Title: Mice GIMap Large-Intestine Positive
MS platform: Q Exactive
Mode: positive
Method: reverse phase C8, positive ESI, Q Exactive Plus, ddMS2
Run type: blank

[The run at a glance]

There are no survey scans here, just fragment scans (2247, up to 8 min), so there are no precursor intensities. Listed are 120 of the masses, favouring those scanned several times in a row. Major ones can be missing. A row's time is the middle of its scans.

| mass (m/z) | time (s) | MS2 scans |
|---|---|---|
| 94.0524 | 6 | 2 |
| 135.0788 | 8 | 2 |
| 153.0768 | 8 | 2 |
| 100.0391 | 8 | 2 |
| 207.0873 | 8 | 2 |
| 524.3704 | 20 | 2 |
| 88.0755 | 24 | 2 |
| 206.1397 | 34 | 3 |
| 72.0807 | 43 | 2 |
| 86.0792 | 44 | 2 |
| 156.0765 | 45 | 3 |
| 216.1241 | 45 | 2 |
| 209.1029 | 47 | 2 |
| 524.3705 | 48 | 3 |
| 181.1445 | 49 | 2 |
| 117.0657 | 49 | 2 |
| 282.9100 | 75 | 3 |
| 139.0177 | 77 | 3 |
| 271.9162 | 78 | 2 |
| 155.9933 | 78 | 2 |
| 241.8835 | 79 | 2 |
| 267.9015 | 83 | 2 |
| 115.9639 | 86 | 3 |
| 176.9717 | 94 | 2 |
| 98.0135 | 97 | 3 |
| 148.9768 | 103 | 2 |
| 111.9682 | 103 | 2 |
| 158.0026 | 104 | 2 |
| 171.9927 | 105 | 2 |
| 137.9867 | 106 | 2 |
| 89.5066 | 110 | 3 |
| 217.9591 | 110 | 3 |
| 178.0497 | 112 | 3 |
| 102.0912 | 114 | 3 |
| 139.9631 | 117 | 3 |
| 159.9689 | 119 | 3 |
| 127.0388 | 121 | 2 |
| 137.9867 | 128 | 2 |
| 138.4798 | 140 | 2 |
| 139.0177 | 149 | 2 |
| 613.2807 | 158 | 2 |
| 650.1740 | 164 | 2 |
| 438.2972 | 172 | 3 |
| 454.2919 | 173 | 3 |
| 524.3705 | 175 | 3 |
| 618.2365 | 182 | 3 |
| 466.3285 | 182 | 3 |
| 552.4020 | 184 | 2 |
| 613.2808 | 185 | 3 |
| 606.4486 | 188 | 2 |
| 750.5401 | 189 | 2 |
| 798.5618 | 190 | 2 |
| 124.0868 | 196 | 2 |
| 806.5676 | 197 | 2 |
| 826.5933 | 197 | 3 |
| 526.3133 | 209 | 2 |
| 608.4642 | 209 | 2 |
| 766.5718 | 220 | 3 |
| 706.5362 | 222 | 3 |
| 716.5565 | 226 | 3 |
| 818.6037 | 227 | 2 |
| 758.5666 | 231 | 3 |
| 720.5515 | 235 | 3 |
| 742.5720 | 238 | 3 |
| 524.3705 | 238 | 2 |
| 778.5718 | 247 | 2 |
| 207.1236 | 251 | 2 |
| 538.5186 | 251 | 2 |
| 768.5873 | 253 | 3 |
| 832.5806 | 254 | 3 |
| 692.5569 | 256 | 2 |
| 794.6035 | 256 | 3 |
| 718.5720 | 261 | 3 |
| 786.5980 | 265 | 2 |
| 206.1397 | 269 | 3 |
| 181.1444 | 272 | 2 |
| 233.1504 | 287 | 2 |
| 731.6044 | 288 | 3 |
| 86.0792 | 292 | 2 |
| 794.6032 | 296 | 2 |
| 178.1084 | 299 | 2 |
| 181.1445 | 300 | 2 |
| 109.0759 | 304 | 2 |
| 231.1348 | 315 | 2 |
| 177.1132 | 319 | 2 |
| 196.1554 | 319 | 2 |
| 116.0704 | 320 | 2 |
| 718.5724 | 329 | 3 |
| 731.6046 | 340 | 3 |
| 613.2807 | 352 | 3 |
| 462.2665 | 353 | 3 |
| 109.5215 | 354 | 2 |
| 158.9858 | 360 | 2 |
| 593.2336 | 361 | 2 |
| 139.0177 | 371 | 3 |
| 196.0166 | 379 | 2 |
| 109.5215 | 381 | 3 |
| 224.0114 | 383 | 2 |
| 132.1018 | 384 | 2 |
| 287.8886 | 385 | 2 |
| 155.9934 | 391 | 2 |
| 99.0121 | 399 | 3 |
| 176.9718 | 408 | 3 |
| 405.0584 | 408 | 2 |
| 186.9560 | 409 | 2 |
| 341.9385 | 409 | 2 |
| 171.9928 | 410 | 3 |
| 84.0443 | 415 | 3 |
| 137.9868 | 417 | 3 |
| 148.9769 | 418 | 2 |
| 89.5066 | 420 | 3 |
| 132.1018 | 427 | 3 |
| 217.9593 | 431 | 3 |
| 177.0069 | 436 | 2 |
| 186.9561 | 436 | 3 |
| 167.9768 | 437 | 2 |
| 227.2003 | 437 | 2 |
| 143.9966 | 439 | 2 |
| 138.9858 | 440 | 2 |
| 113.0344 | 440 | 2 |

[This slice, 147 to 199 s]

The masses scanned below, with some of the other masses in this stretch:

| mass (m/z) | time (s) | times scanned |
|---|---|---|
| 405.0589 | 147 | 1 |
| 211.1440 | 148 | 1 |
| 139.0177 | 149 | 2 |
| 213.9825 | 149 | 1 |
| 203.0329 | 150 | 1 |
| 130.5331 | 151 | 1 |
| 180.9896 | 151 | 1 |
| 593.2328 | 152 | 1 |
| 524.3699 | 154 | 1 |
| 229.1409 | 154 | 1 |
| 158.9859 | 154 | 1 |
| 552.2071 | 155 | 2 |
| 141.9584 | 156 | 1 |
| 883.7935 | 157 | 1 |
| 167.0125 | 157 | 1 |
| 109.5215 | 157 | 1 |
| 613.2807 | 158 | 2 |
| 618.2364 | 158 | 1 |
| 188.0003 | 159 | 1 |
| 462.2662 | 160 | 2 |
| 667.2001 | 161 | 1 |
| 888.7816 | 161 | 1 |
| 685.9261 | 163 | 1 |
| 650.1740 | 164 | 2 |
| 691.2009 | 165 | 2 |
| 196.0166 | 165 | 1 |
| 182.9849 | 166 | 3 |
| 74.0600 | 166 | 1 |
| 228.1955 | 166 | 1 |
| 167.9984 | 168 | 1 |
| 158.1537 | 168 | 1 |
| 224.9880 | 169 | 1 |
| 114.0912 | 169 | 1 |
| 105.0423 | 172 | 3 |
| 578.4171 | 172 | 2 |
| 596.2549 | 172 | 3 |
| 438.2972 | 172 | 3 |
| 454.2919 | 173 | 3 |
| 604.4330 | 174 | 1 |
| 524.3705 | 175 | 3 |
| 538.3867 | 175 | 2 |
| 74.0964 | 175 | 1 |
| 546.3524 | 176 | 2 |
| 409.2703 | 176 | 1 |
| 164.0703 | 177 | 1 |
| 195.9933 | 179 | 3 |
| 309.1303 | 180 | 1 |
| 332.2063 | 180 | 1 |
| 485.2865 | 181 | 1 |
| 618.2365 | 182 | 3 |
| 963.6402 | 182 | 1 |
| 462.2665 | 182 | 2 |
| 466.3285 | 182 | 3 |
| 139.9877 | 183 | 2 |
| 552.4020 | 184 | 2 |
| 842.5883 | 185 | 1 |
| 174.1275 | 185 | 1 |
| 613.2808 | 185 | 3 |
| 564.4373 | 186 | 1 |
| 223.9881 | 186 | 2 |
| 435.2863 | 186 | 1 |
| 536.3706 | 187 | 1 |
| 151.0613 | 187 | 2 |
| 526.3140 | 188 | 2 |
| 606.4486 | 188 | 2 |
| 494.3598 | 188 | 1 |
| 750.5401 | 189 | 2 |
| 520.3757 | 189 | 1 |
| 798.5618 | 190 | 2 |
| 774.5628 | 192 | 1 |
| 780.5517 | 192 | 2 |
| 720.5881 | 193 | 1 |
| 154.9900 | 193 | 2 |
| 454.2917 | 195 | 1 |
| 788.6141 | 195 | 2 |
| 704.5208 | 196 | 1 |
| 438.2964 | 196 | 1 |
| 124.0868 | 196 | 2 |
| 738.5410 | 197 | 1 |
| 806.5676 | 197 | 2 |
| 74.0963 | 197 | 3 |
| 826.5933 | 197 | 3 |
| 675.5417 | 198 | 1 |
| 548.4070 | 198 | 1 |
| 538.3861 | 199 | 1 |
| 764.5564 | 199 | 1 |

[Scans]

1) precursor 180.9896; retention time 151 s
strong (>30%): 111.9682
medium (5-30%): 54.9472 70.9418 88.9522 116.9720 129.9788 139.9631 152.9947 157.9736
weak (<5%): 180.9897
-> Reads as inorganic or metal-containing ion. Estimated probability 0.80.

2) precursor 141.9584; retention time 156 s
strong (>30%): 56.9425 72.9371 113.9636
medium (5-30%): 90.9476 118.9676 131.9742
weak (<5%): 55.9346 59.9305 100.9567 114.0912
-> Reads as inorganic or metal-containing ion. Estimated probability 0.80.

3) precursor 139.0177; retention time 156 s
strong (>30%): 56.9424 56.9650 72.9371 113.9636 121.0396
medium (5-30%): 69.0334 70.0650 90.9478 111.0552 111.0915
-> Reads as inorganic or metal-containing ion. Estimated probability 0.80.

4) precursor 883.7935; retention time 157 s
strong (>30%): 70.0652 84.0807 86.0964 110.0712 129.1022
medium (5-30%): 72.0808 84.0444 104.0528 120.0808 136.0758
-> Fragments with one fitting formula: 136.0758 C8H10NO+, 129.1022 C6H13N2O+, 120.0808 C8H10N+, 110.0712 C5H8N3+, 86.0964 C5H12N+, 84.0807 C5H10N+, 84.0444 C4H6NO+, 72.0808 C4H10N+, 70.0652 C4H8N+. Possible markers: 120.0808 (phenylalanine immonium), 110.0712 (histidine immonium), 86.0964 (leucine or isoleucine immonium).

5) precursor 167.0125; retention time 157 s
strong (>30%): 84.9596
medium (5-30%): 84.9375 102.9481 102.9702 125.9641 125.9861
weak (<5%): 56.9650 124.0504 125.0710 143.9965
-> Reads as inorganic or metal-containing ion. Estimated probability 0.80.

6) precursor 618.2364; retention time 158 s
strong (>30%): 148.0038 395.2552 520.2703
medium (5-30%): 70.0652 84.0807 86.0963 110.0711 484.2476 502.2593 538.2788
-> Tentatively 3-Sulfocholyltaurine, CC(CCC(=O)NCCS(=O)(=O)O)C1CCC2C3C(O)CC4CC(OS(=O)(=O)O)CCC4(C)C3CC(O)C12C or a related isomer (C26H45NO10S2, [M+Na]+). Estimated probability 0.51. Class: Steroids and steroid derivatives.
Peaks: 538.2788 C26H45NNaO7S+ loss of SO3 | 520.2703 C26H43NNaO6S+ loss of H2O4S | 502.2593 C25H42O8S+• | 148.0038 C2H7NNaO3S+ | 86.0963 C5H12N+ | 84.0807 C5H10N+ | 70.0652 C4H8N+
Chance of each structure for C26H45NO10S2 [M+Na]+: 0.07 3-Sulfocholyltaurine, CC(CCC(=O)NCCS(=O)(=O)O)C1CCC2C3C(O)CC4CC(OS(=O)(=O)O)CCC4(C)C3CC(O)C12C | 0.07 CC(CCC(=O)NCCS(=O)(=O)O)C1CCC2C3C(OS(=O)(=O)O)CC4CC(O)CCC4(C)C3CC(O)C12C | 0.07 CC(CCC(=O)NCCS(=O)(=O)O)C1CCC2C3C(OS(=O)(=O)O)C(O)C4CC(O)CCC4(C)C3CCC12C | 0.79 none of these

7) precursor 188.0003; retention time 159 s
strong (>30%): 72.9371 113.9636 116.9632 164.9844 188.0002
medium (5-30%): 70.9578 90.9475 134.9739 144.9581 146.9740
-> Reads as inorganic or metal-containing ion. Estimated probability 0.80.

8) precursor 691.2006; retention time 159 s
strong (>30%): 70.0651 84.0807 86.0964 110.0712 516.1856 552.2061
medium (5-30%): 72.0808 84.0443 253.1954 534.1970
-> Fragments with one fitting formula: 110.0712 C5H8N3+, 86.0964 C5H12N+, 84.0807 C5H10N+, 84.0443 C4H6NO+, 72.0808 C4H10N+, 70.0651 C4H8N+. Possible markers: 110.0712 (histidine immonium), 86.0964 (leucine or isoleucine immonium), 84.0807 (lysine or pipecolate immonium).

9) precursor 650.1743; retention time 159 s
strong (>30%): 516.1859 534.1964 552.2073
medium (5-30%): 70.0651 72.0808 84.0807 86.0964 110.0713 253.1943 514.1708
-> Fragments with one fitting formula: 110.0713 C5H8N3+, 86.0964 C5H12N+, 84.0807 C5H10N+, 72.0808 C4H10N+, 70.0651 C4H8N+.

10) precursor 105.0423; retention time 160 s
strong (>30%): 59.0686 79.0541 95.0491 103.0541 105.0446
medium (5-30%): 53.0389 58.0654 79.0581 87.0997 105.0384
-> Tentative composition C4H6N2Na+. This ion alone may not settle the call.

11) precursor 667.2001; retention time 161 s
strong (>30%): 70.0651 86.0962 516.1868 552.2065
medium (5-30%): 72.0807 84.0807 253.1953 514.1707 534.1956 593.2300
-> Fragments with one fitting formula: 86.0962 C5H12N+, 84.0807 C5H10N+, 72.0807 C4H10N+, 70.0651 C4H8N+. Possible markers: 86.0962 (leucine or isoleucine immonium), 84.0807 (lysine or pipecolate immonium), 70.0651 (proline immonium).

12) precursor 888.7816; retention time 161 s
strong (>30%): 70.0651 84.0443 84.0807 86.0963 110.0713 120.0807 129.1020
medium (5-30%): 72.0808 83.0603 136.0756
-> Fragments with one fitting formula: 136.0756 C8H10NO+, 129.1020 C6H13N2O+, 120.0807 C8H10N+, 110.0713 C5H8N3+, 86.0963 C5H12N+, 84.0807 C5H10N+, 84.0443 C4H6NO+, 83.0603 C4H7N2+, 72.0808 C4H10N+, 70.0651 C4H8N+. Possible markers: 136.0756 (tyrosine immonium), 120.0807 (phenylalanine immonium), 110.0713 (histidine immonium).

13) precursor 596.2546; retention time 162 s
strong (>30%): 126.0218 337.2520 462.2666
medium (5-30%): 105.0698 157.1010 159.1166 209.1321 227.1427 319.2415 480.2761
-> Tentative composition C26H46NO10S2+. Estimated probability 0.90.
Peaks: 337.2520 C24H33O+ | 319.2415 C24H31+ | 227.1427 C16H19O+ | 209.1321 C16H17+ | 159.1166 C12H15+ | 157.1010 C12H13+ | 126.0218 C2H8NO3S+ | 105.0698 C8H9+

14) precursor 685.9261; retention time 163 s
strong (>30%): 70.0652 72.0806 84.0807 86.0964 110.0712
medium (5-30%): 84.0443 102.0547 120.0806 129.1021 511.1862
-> Fragments with one fitting formula: 129.1021 C6H13N2O+, 120.0806 C8H10N+, 110.0712 C5H8N3+, 102.0547 C4H8NO2+, 86.0964 C5H12N+, 84.0807 C5H10N+, 84.0443 C4H6NO+, 72.0806 C4H10N+, 70.0652 C4H8N+. Possible markers: 110.0712 (histidine immonium), 84.0807 (lysine or pipecolate immonium), 84.0443 (glutamate or glutamine fragment).

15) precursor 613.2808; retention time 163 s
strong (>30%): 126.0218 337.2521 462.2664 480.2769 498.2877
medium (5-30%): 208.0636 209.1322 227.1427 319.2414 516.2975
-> Elutes with scan 6, and the two masses fit one molecule, C26H45NO10S2, as [M+Na]+ there and [M+NH4]+ here. That would make the ion C26H49N2O10S2+.
Peaks: 516.2975 C26H46NO7S+ loss of H3NO3S | 227.1427 C16H19O+ | 208.0636 C7H14NO4S+ | 126.0218 C2H8NO3S+

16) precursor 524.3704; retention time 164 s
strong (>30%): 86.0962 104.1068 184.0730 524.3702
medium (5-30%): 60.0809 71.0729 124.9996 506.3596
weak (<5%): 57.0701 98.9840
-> Lipid: LPC 18:0 (C26H54NO7P, [M+H]+).
Peaks: 524.3702 C26H55NO7P+ precursor | 506.3596 C26H53NO6P+ loss of H2O | 184.0730 C5H15NO4P+ | 124.9996 C2H6O4P+ | 104.1068 C5H14NO+ | 86.0962 C5H12N+ | 60.0809 C3H10N+

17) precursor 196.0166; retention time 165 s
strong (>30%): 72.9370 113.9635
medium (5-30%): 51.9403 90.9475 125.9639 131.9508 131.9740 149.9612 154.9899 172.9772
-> Reads as inorganic or metal-containing ion. Estimated probability 0.80.

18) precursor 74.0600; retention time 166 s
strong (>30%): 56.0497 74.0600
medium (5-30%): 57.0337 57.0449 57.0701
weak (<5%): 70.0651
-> [M+H]+ of C3H7NO; best candidate, uncertain: Aminoacetone, CC(=O)CN. Estimated probability 0.52.
Peaks: 74.0600 C3H8NO+ precursor | 57.0337 C3H5O+ loss of NH3 | 56.0497 C3H6N+ loss of H2O
Chance of each structure for C3H7NO [M+H]+: 0.52 Aminoacetone, CC(=O)CN | 0.48 none of these

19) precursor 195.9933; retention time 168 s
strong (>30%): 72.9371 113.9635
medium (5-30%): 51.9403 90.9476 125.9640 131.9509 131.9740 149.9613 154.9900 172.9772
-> Reads as inorganic or metal-containing ion. Estimated probability 0.80.

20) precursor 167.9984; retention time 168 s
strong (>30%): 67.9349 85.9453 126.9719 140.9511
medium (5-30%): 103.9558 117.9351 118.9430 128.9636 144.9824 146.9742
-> Reads as inorganic or metal-containing ion. Estimated probability 0.80.

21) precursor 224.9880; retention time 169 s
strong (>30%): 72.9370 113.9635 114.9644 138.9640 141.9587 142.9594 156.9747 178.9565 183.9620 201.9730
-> Reads as inorganic or metal-containing ion. Estimated probability 0.65.

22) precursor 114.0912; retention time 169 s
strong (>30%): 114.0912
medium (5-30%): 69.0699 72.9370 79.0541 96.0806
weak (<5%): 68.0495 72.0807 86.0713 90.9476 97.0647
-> [M+H]+ of C6H11NO; best candidate, uncertain: Caprolactam, OC1=NCCCCC1. Estimated probability 0.68.
Peaks: 114.0912 C6H12NO+ precursor | 97.0647 C6H9O+ loss of NH3 | 96.0806 C6H10N+ loss of H2O | 79.0541 C6H7+ loss of H2O + NH3 | 72.0807 C4H10N+ loss of C2H2O | 69.0699 C5H9+ loss of CH3NO | 68.0495 C4H6N+ loss of C2H6O
Chance of each structure: 0.68 Caprolactam, OC1=NCCCCC1 as [M+H]+ | 0.04 Aminocaproic acid, NCCCCCC(=O)O as [M+H-H2O]+ | 0.28 none of these

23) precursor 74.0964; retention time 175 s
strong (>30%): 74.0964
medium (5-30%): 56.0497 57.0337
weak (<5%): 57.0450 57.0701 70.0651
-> Tentative composition C4H12N+.

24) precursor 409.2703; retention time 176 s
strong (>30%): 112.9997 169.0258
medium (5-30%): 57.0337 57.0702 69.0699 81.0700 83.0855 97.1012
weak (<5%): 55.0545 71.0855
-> C20H42O6P+; most likely C20H41O6P as [M+H]+. No structure assigned. Estimated probability 0.90.
Peaks: 169.0258 C4H10O5P+ | 112.9997 CH6O4P+ | 97.1012 C7H13+ | 83.0855 C6H11+ | 81.0700 C6H9+ | 71.0855 C5H11+ | 69.0699 C5H9+ | 57.0702 C4H9+ | 57.0337 C3H5O+ | 55.0545 C4H7+
Chance of each structure for C20H41O6P [M+H]+: 0.19 CCCCCCCCCCCCCCCC1OCC(COP(=O)(O)OC)O1 (in silico) | 0.81 none of these

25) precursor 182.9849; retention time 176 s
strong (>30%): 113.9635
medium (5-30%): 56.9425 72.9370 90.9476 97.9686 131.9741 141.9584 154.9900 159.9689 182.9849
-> Reads as inorganic or metal-containing ion. Estimated probability 0.80.

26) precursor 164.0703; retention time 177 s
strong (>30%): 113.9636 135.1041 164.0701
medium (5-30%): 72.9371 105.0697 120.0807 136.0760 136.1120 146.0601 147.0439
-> C9H10NO2+; most likely C9H9NO2 as [M+H]+. No structure assigned.

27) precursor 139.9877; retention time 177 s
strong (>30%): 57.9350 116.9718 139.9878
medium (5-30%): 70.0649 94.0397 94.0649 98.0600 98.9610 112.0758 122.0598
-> Unknown.

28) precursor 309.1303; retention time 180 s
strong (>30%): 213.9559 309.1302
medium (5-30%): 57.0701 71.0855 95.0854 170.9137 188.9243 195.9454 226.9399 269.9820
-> Tentative composition C14H22NaO6+. This ion alone may not settle the call.

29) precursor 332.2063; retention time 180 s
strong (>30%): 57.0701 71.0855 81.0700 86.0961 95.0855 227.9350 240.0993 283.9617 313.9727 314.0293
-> Tentative composition C16H30NO6+. A better scan would help confirm this. Estimated probability 0.78.
Peaks: 95.0855 C7H11+ | 86.0961 C5H12N+ | 81.0700 C6H9+ | 71.0855 C5H11+ | 57.0701 C4H9+

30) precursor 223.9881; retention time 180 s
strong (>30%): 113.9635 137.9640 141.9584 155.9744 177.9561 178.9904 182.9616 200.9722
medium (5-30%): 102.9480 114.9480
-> Reads as inorganic or metal-containing ion. Estimated probability 0.80.

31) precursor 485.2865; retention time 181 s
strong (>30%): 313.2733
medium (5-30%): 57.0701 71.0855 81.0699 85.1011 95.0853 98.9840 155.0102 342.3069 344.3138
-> Tentatively the lipid LPG 16:0 (C22H45O9P, [M+H]+). Estimated probability 0.67.
Peaks: 313.2733 C19H37O3+ | 155.0102 C3H8O5P+ | 98.9840 H4O4P+ | 95.0853 C7H11+ | 85.1011 C6H13+ | 81.0699 C6H9+ | 71.0855 C5H11+ | 57.0701 C4H9+

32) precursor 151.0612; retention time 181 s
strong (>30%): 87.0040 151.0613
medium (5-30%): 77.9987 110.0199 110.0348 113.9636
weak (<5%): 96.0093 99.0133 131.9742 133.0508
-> Composition C6H7N4O+; not identified further. A better scan would help confirm this.

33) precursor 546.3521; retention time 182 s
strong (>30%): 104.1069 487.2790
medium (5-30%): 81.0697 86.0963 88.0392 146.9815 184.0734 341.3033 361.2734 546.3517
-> This mass peaks at the same time as that of scan 16, and together they fit one molecule, C26H54NO7P, as [M+H]+ there and [M+Na]+ here. So this ion is probably C26H54NNaO7P+.
Peaks: 546.3517 C26H54NNaO7P+ precursor | 487.2790 C23H45NaO7P+ loss of C3H9N | 361.2734 C23H37O3+ | 341.3033 C21H41O3+ | 146.9815 C2H5NaO4P+ | 104.1069 C5H14NO+ | 88.0392 C3H6NO2+ | 86.0963 C5H12N+ | 81.0697 C6H9+

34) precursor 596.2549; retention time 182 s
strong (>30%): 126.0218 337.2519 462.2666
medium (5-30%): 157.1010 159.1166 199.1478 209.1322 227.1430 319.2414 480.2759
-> Tentative composition C26H46NO10S2+. Estimated probability 0.90. Class: Steroids and steroid derivatives.
Peaks: 337.2519 C24H33O+ | 319.2414 C24H31+ | 227.1430 C16H19O+ | 209.1322 C16H17+ | 199.1478 C15H19+ | 159.1166 C12H15+ | 157.1010 C12H13+ | 126.0218 C2H8NO3S+

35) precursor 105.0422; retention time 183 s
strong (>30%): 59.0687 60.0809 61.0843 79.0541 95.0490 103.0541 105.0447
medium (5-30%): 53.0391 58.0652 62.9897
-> Composition C4H6N2Na+; not identified further. This ion alone may not settle the call.

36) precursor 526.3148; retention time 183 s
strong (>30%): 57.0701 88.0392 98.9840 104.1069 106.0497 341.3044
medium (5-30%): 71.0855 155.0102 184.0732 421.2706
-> Tentatively the lipid LPS 18:0 (C24H48NO9P, [M+H]+). Estimated probability 0.68.
Peaks: 421.2706 C21H42O6P+ | 341.3044 C21H41O3+ | 184.0732 C5H15NO4P+ | 155.0102 C3H8O5P+ | 106.0497 C3H8NO3+ | 104.1069 C5H14NO+ | 98.9840 H4O4P+ | 88.0392 C3H6NO2+ | 71.0855 C5H11+ | 57.0701 C4H9+

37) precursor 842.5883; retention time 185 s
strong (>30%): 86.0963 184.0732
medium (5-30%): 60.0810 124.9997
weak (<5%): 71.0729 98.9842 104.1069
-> Tentatively the lipid PC 38:4;O2 (C46H84NO10P, [M+H]+). Estimated probability 0.69.
Peaks: 184.0732 C5H15NO4P+ | 124.9997 C2H6O4P+ | 86.0963 C5H12N+ | 60.0810 C3H10N+

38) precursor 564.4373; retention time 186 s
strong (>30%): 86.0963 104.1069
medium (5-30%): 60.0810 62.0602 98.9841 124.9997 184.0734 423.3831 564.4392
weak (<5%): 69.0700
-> C30H63NO6P+; most likely C30H62NO6P as [M+H]+. No structure assigned. Estimated probability 0.91.
Peaks: 564.4392 C30H63NO6P+ precursor | 423.3831 C27H51O3+ | 184.0734 C5H15NO4P+ | 124.9997 C2H6O4P+ | 104.1069 C5H14NO+ | 98.9841 H4O4P+ | 86.0963 C5H12N+ | 69.0700 C5H9+ | 62.0602 C2H8NO+ | 60.0810 C3H10N+

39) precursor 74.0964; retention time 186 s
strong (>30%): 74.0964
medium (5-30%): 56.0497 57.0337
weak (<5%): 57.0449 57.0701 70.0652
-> Tentative composition C4H12N+.

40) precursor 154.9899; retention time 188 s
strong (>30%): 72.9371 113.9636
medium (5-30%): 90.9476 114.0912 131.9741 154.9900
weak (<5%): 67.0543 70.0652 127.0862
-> Reads as inorganic or metal-containing ion. Estimated probability 0.80.

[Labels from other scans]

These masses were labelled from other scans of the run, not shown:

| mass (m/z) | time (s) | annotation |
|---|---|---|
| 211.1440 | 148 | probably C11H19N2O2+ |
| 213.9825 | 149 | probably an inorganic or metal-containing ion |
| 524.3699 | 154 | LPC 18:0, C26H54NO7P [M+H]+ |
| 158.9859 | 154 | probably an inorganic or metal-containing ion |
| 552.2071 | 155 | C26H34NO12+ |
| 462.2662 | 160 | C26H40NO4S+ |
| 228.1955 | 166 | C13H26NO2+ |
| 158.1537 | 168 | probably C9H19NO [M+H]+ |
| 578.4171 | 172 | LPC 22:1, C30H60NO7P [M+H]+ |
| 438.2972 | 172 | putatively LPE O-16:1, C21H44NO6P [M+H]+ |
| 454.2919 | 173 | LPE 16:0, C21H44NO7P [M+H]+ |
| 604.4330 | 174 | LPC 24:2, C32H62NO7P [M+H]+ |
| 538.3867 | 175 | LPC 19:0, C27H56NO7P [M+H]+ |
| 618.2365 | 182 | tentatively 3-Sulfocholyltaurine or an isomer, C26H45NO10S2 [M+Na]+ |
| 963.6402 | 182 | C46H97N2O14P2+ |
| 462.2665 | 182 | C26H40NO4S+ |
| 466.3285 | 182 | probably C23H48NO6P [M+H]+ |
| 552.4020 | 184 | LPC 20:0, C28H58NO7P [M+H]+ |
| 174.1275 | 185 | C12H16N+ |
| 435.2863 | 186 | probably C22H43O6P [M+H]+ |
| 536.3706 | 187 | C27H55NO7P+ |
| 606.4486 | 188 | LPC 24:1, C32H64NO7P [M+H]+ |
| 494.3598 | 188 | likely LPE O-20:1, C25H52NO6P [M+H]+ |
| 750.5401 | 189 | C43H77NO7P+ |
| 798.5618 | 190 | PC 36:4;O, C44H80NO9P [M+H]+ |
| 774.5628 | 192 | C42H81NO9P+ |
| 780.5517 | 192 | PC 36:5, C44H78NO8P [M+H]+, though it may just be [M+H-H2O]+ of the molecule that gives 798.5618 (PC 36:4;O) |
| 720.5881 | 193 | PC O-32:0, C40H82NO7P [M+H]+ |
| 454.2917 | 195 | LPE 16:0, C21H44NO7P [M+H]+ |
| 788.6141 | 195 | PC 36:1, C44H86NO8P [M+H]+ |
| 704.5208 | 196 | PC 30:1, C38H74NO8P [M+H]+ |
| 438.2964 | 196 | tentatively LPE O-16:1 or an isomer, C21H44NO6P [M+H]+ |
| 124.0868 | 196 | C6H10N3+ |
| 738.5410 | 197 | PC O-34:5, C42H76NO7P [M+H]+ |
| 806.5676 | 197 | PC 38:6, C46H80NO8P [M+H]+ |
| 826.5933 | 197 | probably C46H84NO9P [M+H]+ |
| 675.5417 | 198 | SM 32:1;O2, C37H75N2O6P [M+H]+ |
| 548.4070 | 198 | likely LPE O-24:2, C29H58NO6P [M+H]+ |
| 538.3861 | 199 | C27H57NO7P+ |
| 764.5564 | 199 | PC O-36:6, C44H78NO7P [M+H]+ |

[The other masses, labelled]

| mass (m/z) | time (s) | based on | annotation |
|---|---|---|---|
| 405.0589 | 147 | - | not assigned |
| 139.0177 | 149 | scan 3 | probably an inorganic or metal-containing ion |
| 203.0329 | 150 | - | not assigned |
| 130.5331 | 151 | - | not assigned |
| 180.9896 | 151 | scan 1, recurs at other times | probably an inorganic or metal-containing ion (perhaps background, or a peak's tail) |
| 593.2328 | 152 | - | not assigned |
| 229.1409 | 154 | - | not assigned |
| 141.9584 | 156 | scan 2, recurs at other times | probably an inorganic or metal-containing ion (perhaps background, or a peak's tail) |
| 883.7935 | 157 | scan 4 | not assigned |
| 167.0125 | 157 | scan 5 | probably an inorganic or metal-containing ion |
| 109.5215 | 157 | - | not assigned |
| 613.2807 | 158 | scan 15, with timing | probably [M+NH4]+ of the molecule that gives 618.2364 (tentatively 3-Sulfocholyltaurine or an isomer) |
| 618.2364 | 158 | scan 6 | tentatively 3-Sulfocholyltaurine or an isomer, C26H45NO10S2 [M+Na]+ |
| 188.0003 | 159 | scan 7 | probably an inorganic or metal-containing ion |
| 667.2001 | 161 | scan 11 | not assigned |
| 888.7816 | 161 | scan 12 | not assigned |
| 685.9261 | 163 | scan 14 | not assigned |
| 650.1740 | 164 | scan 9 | not assigned |
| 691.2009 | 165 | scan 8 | not assigned |
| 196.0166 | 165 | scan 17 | probably an inorganic or metal-containing ion |
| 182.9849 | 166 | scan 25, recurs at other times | probably an inorganic or metal-containing ion (perhaps background, or a peak's tail) |
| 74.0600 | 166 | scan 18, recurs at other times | tentatively Aminoacetone, C3H7NO [M+H]+ (perhaps background, or a peak's tail) |
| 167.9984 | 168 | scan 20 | probably an inorganic or metal-containing ion |
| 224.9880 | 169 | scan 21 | probably an inorganic or metal-containing ion |
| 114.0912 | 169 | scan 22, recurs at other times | tentatively Caprolactam, C6H11NO [M+H]+, usually a lab contaminant (perhaps background, or a peak's tail) |
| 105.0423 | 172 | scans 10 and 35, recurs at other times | tentatively C4H6N2Na+ (perhaps background, or a peak's tail) |
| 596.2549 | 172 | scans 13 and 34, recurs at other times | tentatively C26H46NO10S2+ (perhaps background, or a peak's tail) |
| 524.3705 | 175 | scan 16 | LPC 18:0, C26H54NO7P [M+H]+ |
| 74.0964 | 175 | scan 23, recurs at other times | tentatively C4H12N+ (perhaps background, or a peak's tail) |
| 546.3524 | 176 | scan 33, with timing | probably [M+Na]+ of the molecule that gives 524.3705 (LPC 18:0) |
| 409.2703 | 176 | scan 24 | probably C20H41O6P [M+H]+ |
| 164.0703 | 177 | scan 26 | probably C9H9NO2 [M+H]+ |
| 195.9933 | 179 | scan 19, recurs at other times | probably an inorganic or metal-containing ion (perhaps background, or a peak's tail) |
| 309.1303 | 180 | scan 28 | tentatively C14H22NaO6+ |
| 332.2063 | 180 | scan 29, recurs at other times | tentatively C16H30NO6+ (perhaps background, or a peak's tail) |
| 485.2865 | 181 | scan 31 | tentatively LPG 16:0, C22H45O9P [M+H]+ |
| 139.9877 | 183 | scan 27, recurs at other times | not assigned (perhaps background, or a peak's tail) |
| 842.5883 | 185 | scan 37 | tentatively PC 38:4;O2, C46H84NO10P [M+H]+ |
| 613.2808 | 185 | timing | probably [M+NH4]+ of the molecule that gives 618.2365 (tentatively 3-Sulfocholyltaurine or an isomer) |
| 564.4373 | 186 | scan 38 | probably C30H62NO6P [M+H]+ |
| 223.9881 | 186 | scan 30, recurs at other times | probably an inorganic or metal-containing ion (perhaps background, or a peak's tail) |
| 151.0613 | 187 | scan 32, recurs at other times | probably C6H7N4O+ (perhaps background, or a peak's tail) |
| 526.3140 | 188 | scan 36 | tentatively LPS 18:0, C24H48NO9P [M+H]+ |
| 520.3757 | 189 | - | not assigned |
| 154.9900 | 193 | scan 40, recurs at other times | probably an inorganic or metal-containing ion (perhaps background, or a peak's tail) |
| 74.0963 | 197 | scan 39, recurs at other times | tentatively C4H12N+ (perhaps background, or a peak's tail) |

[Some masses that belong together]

- At 158 s, 2 masses probably come from one molecule, tentatively 3-Sulfocholyltaurine or an isomer (C26H45NO10S2): 618.2364 [M+Na]+ and 613.2807 [M+NH4]+.
- At 175 s, 2 masses probably come from one molecule, LPC 18:0 (C26H54NO7P): 524.3705 [M+H]+ and 546.3524 [M+Na]+.
- At 182 s, 2 masses probably come from one molecule, tentatively 3-Sulfocholyltaurine or an isomer (C26H45NO10S2): 618.2365 [M+Na]+ and 613.2808 [M+NH4]+.